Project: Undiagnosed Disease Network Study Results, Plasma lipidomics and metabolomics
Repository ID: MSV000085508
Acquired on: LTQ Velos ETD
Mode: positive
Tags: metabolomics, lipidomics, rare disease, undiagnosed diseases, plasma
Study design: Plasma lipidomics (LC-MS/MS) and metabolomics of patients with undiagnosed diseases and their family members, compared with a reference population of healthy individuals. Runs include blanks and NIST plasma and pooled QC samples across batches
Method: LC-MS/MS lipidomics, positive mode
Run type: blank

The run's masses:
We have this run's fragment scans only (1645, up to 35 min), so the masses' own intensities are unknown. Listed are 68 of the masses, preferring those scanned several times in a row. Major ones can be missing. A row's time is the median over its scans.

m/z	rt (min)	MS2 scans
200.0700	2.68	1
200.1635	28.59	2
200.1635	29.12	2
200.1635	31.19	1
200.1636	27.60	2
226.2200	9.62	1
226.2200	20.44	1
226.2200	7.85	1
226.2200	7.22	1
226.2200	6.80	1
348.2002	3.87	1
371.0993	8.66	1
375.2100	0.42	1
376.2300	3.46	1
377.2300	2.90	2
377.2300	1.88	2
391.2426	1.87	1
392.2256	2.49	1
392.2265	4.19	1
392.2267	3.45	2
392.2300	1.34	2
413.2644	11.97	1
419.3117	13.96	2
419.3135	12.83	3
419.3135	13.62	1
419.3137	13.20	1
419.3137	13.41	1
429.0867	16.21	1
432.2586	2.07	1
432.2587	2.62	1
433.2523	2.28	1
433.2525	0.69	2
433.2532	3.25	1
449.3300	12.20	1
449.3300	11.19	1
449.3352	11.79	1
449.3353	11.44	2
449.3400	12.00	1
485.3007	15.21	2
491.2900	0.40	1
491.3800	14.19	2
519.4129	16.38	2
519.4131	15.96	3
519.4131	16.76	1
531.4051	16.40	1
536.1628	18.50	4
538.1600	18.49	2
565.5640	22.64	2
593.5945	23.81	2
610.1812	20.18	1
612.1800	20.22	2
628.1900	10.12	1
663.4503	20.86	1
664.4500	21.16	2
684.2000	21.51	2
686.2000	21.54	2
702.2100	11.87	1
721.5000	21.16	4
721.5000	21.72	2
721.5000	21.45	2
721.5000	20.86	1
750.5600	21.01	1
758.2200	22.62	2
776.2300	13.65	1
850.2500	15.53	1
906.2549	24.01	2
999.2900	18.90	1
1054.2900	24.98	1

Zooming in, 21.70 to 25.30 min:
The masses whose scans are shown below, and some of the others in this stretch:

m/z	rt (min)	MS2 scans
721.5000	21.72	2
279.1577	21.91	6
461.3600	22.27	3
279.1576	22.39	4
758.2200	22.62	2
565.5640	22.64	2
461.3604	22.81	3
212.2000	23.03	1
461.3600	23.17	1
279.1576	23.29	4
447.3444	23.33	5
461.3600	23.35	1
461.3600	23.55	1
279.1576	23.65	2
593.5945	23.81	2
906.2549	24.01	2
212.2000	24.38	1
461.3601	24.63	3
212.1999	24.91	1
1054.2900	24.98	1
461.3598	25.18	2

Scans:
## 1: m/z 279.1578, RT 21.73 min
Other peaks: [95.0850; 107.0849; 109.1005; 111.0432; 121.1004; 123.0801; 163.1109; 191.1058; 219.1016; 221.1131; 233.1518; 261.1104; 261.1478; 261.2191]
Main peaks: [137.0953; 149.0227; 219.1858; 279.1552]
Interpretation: Likely formula C16H22O4 ([M+H]+, ion C16H23O4+). Class: Benzene and substituted derivatives.
Possible structures for C16H22O4 [M+H]+ (probability): Octyl hydrogen phthalate, CCCCCCCCOC(=O)c1ccccc1C(=O)O: 16%; Dibutyl phthalate, CCCCOC(=O)c1ccccc1C(=O)OCCCC: 7%; MEHP, CCCCC(CC)COC(=O)c1ccccc1C(=O)O: 5%; Diisobutyl phthalate, CC(C)COC(=O)c1ccccc1C(=O)OCC(C)C: 5%; something else: 67%
Peak formulas, by exact mass: 95.0850 C7H11+; 107.0849 C8H11+; 109.1005 C8H13+; 111.0432 C6H7O2+; 121.1004 C9H13+; 123.0801 C8H11O+; 137.0953 C9H13O+; 149.0227 C8H5O3+; 163.1109 C11H15O+; 191.1058 C12H15O2+ (C4H8O2 lost); 219.1016 C13H15O3+ (C3H8O lost); 233.1518 C15H21O2+ (CH2O2 lost); 261.1478 C16H21O3+ (H2O lost)

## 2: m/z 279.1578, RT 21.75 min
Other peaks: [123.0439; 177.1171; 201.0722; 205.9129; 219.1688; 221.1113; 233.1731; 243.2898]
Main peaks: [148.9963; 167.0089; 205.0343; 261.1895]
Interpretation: Composition C16H23O4+; not identified further. A better scan would help confirm this. Some main peaks are unassigned, so the spectrum may be mixed.

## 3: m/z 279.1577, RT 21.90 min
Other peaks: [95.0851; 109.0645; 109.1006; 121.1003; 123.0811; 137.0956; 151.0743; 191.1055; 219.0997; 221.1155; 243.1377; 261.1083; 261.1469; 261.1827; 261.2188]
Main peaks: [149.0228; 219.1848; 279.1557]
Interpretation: Likely formula C16H22O4 ([M+H]+, ion C16H23O4+).
Peak formulas, by exact mass: 95.0851 C7H11+; 109.0645 C7H9O+; 109.1006 C8H13+; 121.1003 C9H13+; 123.0811 C8H11O+; 137.0956 C9H13O+; 149.0228 C8H5O3+; 151.0743 C9H11O2+; 191.1055 C12H15O2+ (C4H8O2 lost); 221.1155 C13H17O3+ (C3H6O lost); 243.1377 C16H19O2+ (2 H2O lost); 261.1469 C16H21O3+ (H2O lost); 279.1557 C16H23O4+ precursor

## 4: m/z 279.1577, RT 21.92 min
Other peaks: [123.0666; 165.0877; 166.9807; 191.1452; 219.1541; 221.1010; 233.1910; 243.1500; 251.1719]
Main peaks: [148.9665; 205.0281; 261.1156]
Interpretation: Composition C16H23O4+; not identified further. A better scan would help confirm this. Some main peaks are unassigned, so the spectrum may be mixed.

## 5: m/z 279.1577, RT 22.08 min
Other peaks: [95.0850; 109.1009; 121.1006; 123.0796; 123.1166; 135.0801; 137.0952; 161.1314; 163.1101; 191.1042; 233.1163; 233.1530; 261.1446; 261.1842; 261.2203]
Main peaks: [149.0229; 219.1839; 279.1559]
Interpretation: Likely formula C16H22O4 ([M+H]+, ion C16H23O4+).
Possible structures for C16H22O4 [M+H]+ (probability): Dibutyl phthalate, CCCCOC(=O)c1ccccc1C(=O)OCCCC: 16%; Octyl hydrogen phthalate, CCCCCCCCOC(=O)c1ccccc1C(=O)O: 4%; something else: 80%
Peak formulas, by exact mass: 95.0850 C7H11+; 109.1009 C8H13+; 121.1006 C9H13+; 123.0796 C8H11O+; 123.1166 C9H15+; 135.0801 C9H11O+; 137.0952 C9H13O+; 149.0229 C8H5O3+; 161.1314 C12H17+; 233.1163 C14H17O3+ (C2H6O lost); 233.1530 C15H21O2+ (CH2O2 lost); 279.1559 C16H23O4+ precursor

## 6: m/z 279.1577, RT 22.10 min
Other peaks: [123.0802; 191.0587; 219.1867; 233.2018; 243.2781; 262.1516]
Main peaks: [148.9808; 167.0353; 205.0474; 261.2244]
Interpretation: Composition C16H23O4+; not identified further. A better scan would help confirm this. Some main peaks are unassigned, so the spectrum may be mixed.

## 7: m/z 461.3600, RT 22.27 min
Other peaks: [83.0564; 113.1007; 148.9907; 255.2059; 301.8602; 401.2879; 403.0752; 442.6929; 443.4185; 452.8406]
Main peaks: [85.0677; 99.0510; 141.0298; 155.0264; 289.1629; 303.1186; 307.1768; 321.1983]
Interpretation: Tentative composition C29H49O4+. A better scan would help confirm this. Some main peaks are unassigned, so the spectrum may be mixed.

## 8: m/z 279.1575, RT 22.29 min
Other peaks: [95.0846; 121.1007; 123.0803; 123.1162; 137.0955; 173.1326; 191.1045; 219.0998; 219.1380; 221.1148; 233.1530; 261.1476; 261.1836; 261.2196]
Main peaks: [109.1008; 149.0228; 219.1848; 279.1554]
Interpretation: Likely formula C16H22O4 ([M+H]+, ion C16H23O4+).
Possible structures for C16H22O4 [M+H]+ (probability): Dibutyl phthalate, CCCCOC(=O)c1ccccc1C(=O)OCCCC: 18%; Octyl hydrogen phthalate, CCCCCCCCOC(=O)c1ccccc1C(=O)O: 3%; Diisobutyl phthalate, CC(C)COC(=O)c1ccccc1C(=O)OCC(C)C: 3%; something else: 76%
Peak formulas, by exact mass: 95.0846 C7H11+; 109.1008 C8H13+; 121.1007 C9H13+; 123.0803 C8H11O+; 123.1162 C9H15+; 137.0955 C9H13O+; 149.0228 C8H5O3+; 173.1326 C13H17+; 219.1380 C14H19O2+ (C2H4O2 lost); 233.1530 C15H21O2+ (CH2O2 lost); 261.1476 C16H21O3+ (H2O lost)

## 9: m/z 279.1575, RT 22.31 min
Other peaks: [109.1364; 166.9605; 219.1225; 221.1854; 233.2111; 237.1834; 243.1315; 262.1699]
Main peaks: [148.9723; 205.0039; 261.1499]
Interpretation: Composition C16H23O4+; not identified further. A better scan would help confirm this. Some main peaks are unassigned, so the spectrum may be mixed.

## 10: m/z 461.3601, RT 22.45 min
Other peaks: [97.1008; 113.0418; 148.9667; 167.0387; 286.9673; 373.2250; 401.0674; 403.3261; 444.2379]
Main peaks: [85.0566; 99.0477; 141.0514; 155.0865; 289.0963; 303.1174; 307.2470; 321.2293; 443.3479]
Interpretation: Tentative composition C29H49O4+. A better scan would help confirm this. Some main peaks are unassigned, so the spectrum may be mixed.

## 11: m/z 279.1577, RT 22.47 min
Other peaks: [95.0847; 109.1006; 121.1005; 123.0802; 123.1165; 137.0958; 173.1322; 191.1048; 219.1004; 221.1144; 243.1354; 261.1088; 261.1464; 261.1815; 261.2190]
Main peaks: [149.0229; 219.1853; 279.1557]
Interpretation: Likely formula C16H22O4 ([M+H]+, ion C16H23O4+).
Possible structures for C16H22O4 [M+H]+ (probability): Dibutyl phthalate, CCCCOC(=O)c1ccccc1C(=O)OCCCC: 16%; Octyl hydrogen phthalate, CCCCCCCCOC(=O)c1ccccc1C(=O)O: 8%; Diisobutyl phthalate, CC(C)COC(=O)c1ccccc1C(=O)OCC(C)C: 4%; something else: 72%
Peak formulas, by exact mass: 95.0847 C7H11+; 109.1006 C8H13+; 121.1005 C9H13+; 123.0802 C8H11O+; 123.1165 C9H15+; 137.0958 C9H13O+; 149.0229 C8H5O3+; 173.1322 C13H17+; 219.1004 C13H15O3+ (C3H8O lost); 279.1557 C16H23O4+ precursor

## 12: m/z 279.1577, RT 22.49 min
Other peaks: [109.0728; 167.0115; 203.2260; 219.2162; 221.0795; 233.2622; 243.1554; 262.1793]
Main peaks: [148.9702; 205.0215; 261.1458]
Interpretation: Composition C16H23O4+; not identified further. A better scan would help confirm this. Some main peaks are unassigned, so the spectrum may be mixed.

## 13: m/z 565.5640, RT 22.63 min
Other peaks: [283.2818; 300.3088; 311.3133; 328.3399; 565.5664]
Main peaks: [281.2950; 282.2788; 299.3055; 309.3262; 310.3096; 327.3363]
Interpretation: Likely N-[2-(hexadecanoylamino)ethyl]octadecanamide, CCCCCCCCCCCCCCCCCC(=O)NCCNC(=O)CCCCCCCCCCCCCCC or a close isomer (C36H72N2O2, [M+H]+). Class: Fatty Acyls.
Peak formulas, by exact mass: 281.2950 C18H37N2+; 282.2788 C18H36NO+; 299.3055 C18H39N2O+; 309.3262 C20H41N2+; 310.3096 C20H40NO+; 327.3363 C20H43N2O+; 565.5664 C36H73N2O2+ precursor

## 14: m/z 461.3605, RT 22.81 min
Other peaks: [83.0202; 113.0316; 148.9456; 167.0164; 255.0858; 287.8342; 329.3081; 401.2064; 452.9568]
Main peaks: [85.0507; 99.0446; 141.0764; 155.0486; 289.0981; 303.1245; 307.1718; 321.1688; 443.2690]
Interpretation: Tentative composition C29H49O4+. A better scan would help confirm this. Some main peaks are unassigned, so the spectrum may be mixed.

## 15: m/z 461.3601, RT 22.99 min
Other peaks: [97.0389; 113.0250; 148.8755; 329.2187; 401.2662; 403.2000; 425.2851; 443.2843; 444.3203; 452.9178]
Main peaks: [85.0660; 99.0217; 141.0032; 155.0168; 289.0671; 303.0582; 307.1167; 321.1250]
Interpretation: Tentative composition C29H49O4+. A better scan would help confirm this. Some main peaks are unassigned, so the spectrum may be mixed.

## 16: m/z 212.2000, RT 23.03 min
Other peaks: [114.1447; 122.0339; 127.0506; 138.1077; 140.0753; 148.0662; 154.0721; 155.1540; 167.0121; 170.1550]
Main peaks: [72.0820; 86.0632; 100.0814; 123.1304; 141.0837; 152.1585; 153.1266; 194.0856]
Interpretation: Tentative composition C13H26NO+. Some main peaks are unassigned, so the spectrum may be mixed.

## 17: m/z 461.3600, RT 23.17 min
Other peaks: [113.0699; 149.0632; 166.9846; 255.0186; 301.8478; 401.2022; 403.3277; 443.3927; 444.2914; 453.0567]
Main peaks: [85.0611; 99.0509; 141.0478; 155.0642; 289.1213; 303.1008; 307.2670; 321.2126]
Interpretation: Tentative composition C29H49O4+. A better scan would help confirm this. Some main peaks are unassigned, so the spectrum may be mixed.

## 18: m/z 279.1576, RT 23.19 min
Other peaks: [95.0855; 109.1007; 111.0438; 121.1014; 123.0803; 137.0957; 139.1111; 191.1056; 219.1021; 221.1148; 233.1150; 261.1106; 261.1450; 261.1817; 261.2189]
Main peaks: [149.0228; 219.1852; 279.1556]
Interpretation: Likely formula C16H22O4 ([M+H]+, ion C16H23O4+).
Possible structures for C16H22O4 [M+H]+ (probability): Dibutyl phthalate, CCCCOC(=O)c1ccccc1C(=O)OCCCC: 16%; Octyl hydrogen phthalate, CCCCCCCCOC(=O)c1ccccc1C(=O)O: 7%; something else: 77%
Peak formulas, by exact mass: 95.0855 C7H11+; 109.1007 C8H13+; 111.0438 C6H7O2+; 121.1014 C9H13+; 123.0803 C8H11O+; 137.0957 C9H13O+; 139.1111 C9H15O+; 149.0228 C8H5O3+; 191.1056 C12H15O2+ (C4H8O2 lost); 219.1021 C13H15O3+ (C3H8O lost)

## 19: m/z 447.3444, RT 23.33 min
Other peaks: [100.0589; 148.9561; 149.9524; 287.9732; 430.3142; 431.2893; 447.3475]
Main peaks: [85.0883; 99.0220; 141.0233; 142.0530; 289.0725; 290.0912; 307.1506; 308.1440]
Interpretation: Tentative composition C28H47O4+. A better scan would help confirm this. Some main peaks are unassigned, so the spectrum may be mixed.

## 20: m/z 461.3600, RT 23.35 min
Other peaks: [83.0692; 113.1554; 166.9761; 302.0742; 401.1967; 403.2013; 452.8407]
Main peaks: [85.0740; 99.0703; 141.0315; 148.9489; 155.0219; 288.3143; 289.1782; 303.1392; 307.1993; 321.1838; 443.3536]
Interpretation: Tentative composition C29H49O4+. A better scan would help confirm this. Some main peaks are unassigned, so the spectrum may be mixed.

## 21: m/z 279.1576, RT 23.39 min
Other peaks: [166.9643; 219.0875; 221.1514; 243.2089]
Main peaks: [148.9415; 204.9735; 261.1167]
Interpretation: Composition C16H23O4+; not identified further. A better scan would help confirm this. Some main peaks are unassigned, so the spectrum may be mixed.

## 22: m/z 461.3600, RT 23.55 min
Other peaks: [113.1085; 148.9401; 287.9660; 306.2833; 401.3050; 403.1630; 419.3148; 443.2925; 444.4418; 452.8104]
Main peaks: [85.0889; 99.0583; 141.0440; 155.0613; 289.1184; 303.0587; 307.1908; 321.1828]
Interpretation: Tentative composition C29H49O4+. A better scan would help confirm this. Some main peaks are unassigned, so the spectrum may be mixed.

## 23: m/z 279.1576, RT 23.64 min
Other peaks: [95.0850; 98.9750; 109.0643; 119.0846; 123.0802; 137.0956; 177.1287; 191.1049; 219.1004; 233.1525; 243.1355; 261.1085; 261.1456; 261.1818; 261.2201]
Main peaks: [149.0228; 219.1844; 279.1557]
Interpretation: Likely formula C16H22O4 ([M+H]+, ion C16H23O4+).
Possible structures for C16H22O4 [M+H]+ (probability): Dibutyl phthalate, CCCCOC(=O)c1ccccc1C(=O)OCCCC: 16%; Octyl hydrogen phthalate, CCCCCCCCOC(=O)c1ccccc1C(=O)O: 4%; something else: 80%
Peak formulas, by exact mass: 95.0850 C7H11+; 109.0643 C7H9O+; 119.0846 C9H11+; 123.0802 C8H11O+; 137.0956 C9H13O+; 149.0228 C8H5O3+; 219.1004 C13H15O3+ (C3H8O lost); 233.1525 C15H21O2+ (CH2O2 lost); 279.1557 C16H23O4+ precursor

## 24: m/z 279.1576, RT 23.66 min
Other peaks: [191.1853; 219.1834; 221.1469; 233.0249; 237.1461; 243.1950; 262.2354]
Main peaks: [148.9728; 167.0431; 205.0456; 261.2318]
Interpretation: Composition C16H23O4+; not identified further. A better scan would help confirm this. Some main peaks are unassigned, so the spectrum may be mixed.

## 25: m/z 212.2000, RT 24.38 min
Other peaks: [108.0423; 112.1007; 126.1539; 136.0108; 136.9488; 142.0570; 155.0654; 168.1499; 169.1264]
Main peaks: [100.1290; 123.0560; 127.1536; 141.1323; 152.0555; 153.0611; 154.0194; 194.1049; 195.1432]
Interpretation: Tentative composition C13H26NO+. A better scan would help confirm this. Some main peaks are unassigned, so the spectrum may be mixed.

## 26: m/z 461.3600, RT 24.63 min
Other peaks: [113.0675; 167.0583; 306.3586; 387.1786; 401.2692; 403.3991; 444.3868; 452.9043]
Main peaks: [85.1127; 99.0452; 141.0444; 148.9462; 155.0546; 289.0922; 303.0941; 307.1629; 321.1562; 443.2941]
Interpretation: Fragments with one fitting formula: 141.0444 C9H5N2+, 99.0452 C5H7O2+.

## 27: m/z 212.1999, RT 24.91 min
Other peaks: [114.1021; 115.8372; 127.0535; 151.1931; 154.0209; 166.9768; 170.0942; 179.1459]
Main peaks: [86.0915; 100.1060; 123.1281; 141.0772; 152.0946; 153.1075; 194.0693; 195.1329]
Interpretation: Tentative composition C13H26NO+. A better scan would help confirm this. Some main peaks are unassigned, so the spectrum may be mixed.

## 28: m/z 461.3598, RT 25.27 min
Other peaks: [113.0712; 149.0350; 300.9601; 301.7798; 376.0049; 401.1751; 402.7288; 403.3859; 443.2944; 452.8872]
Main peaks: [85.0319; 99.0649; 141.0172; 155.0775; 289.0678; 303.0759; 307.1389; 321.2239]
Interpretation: Tentative composition C29H49O4+. A better scan would help confirm this. Some main peaks are unassigned, so the spectrum may be mixed.

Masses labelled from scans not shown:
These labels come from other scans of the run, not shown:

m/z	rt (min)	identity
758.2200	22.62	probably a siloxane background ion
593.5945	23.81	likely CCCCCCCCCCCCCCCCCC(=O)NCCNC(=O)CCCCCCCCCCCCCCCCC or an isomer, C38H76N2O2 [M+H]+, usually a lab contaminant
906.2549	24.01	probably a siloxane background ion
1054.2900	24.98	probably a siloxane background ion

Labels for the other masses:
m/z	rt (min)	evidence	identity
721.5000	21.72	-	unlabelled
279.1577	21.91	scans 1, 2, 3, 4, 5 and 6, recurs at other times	probably C16H22O4 [M+H]+ (perhaps background, or a peak's tail)
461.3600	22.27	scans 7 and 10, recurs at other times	tentatively C29H49O4+ (the spectrum may be mixed) (perhaps background, or a peak's tail)
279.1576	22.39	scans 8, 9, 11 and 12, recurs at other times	probably C16H22O4 [M+H]+ (perhaps background, or a peak's tail)
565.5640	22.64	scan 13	likely N-[2-(hexadecanoylamino)ethyl]octadecanamide or an isomer, C36H72N2O2 [M+H]+, usually a lab contaminant
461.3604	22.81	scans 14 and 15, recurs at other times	tentatively C29H49O4+ (the spectrum may be mixed) (perhaps background, or a peak's tail)
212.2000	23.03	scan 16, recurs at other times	tentatively C13H26NO+ (the spectrum may be mixed) (perhaps background, or a peak's tail)
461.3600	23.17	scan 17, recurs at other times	tentatively C29H49O4+ (the spectrum may be mixed) (perhaps background, or a peak's tail)
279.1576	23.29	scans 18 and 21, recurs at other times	probably C16H22O4 [M+H]+ (perhaps background, or a peak's tail)
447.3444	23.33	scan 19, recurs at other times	tentatively C28H47O4+ (the spectrum may be mixed) (perhaps background, or a peak's tail)
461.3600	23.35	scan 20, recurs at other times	tentatively C29H49O4+ (the spectrum may be mixed) (perhaps background, or a peak's tail)
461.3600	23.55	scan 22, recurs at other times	tentatively C29H49O4+ (the spectrum may be mixed) (perhaps background, or a peak's tail)
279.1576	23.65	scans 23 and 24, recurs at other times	probably C16H22O4 [M+H]+ (perhaps background, or a peak's tail)
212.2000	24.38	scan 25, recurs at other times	tentatively C13H26NO+ (the spectrum may be mixed) (perhaps background, or a peak's tail)
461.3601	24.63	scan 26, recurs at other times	unlabelled (perhaps background, or a peak's tail)
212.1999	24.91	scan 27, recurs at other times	tentatively C13H26NO+ (the spectrum may be mixed) (perhaps background, or a peak's tail)
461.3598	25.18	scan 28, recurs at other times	tentatively C29H49O4+ (the spectrum may be mixed) (perhaps background, or a peak's tail)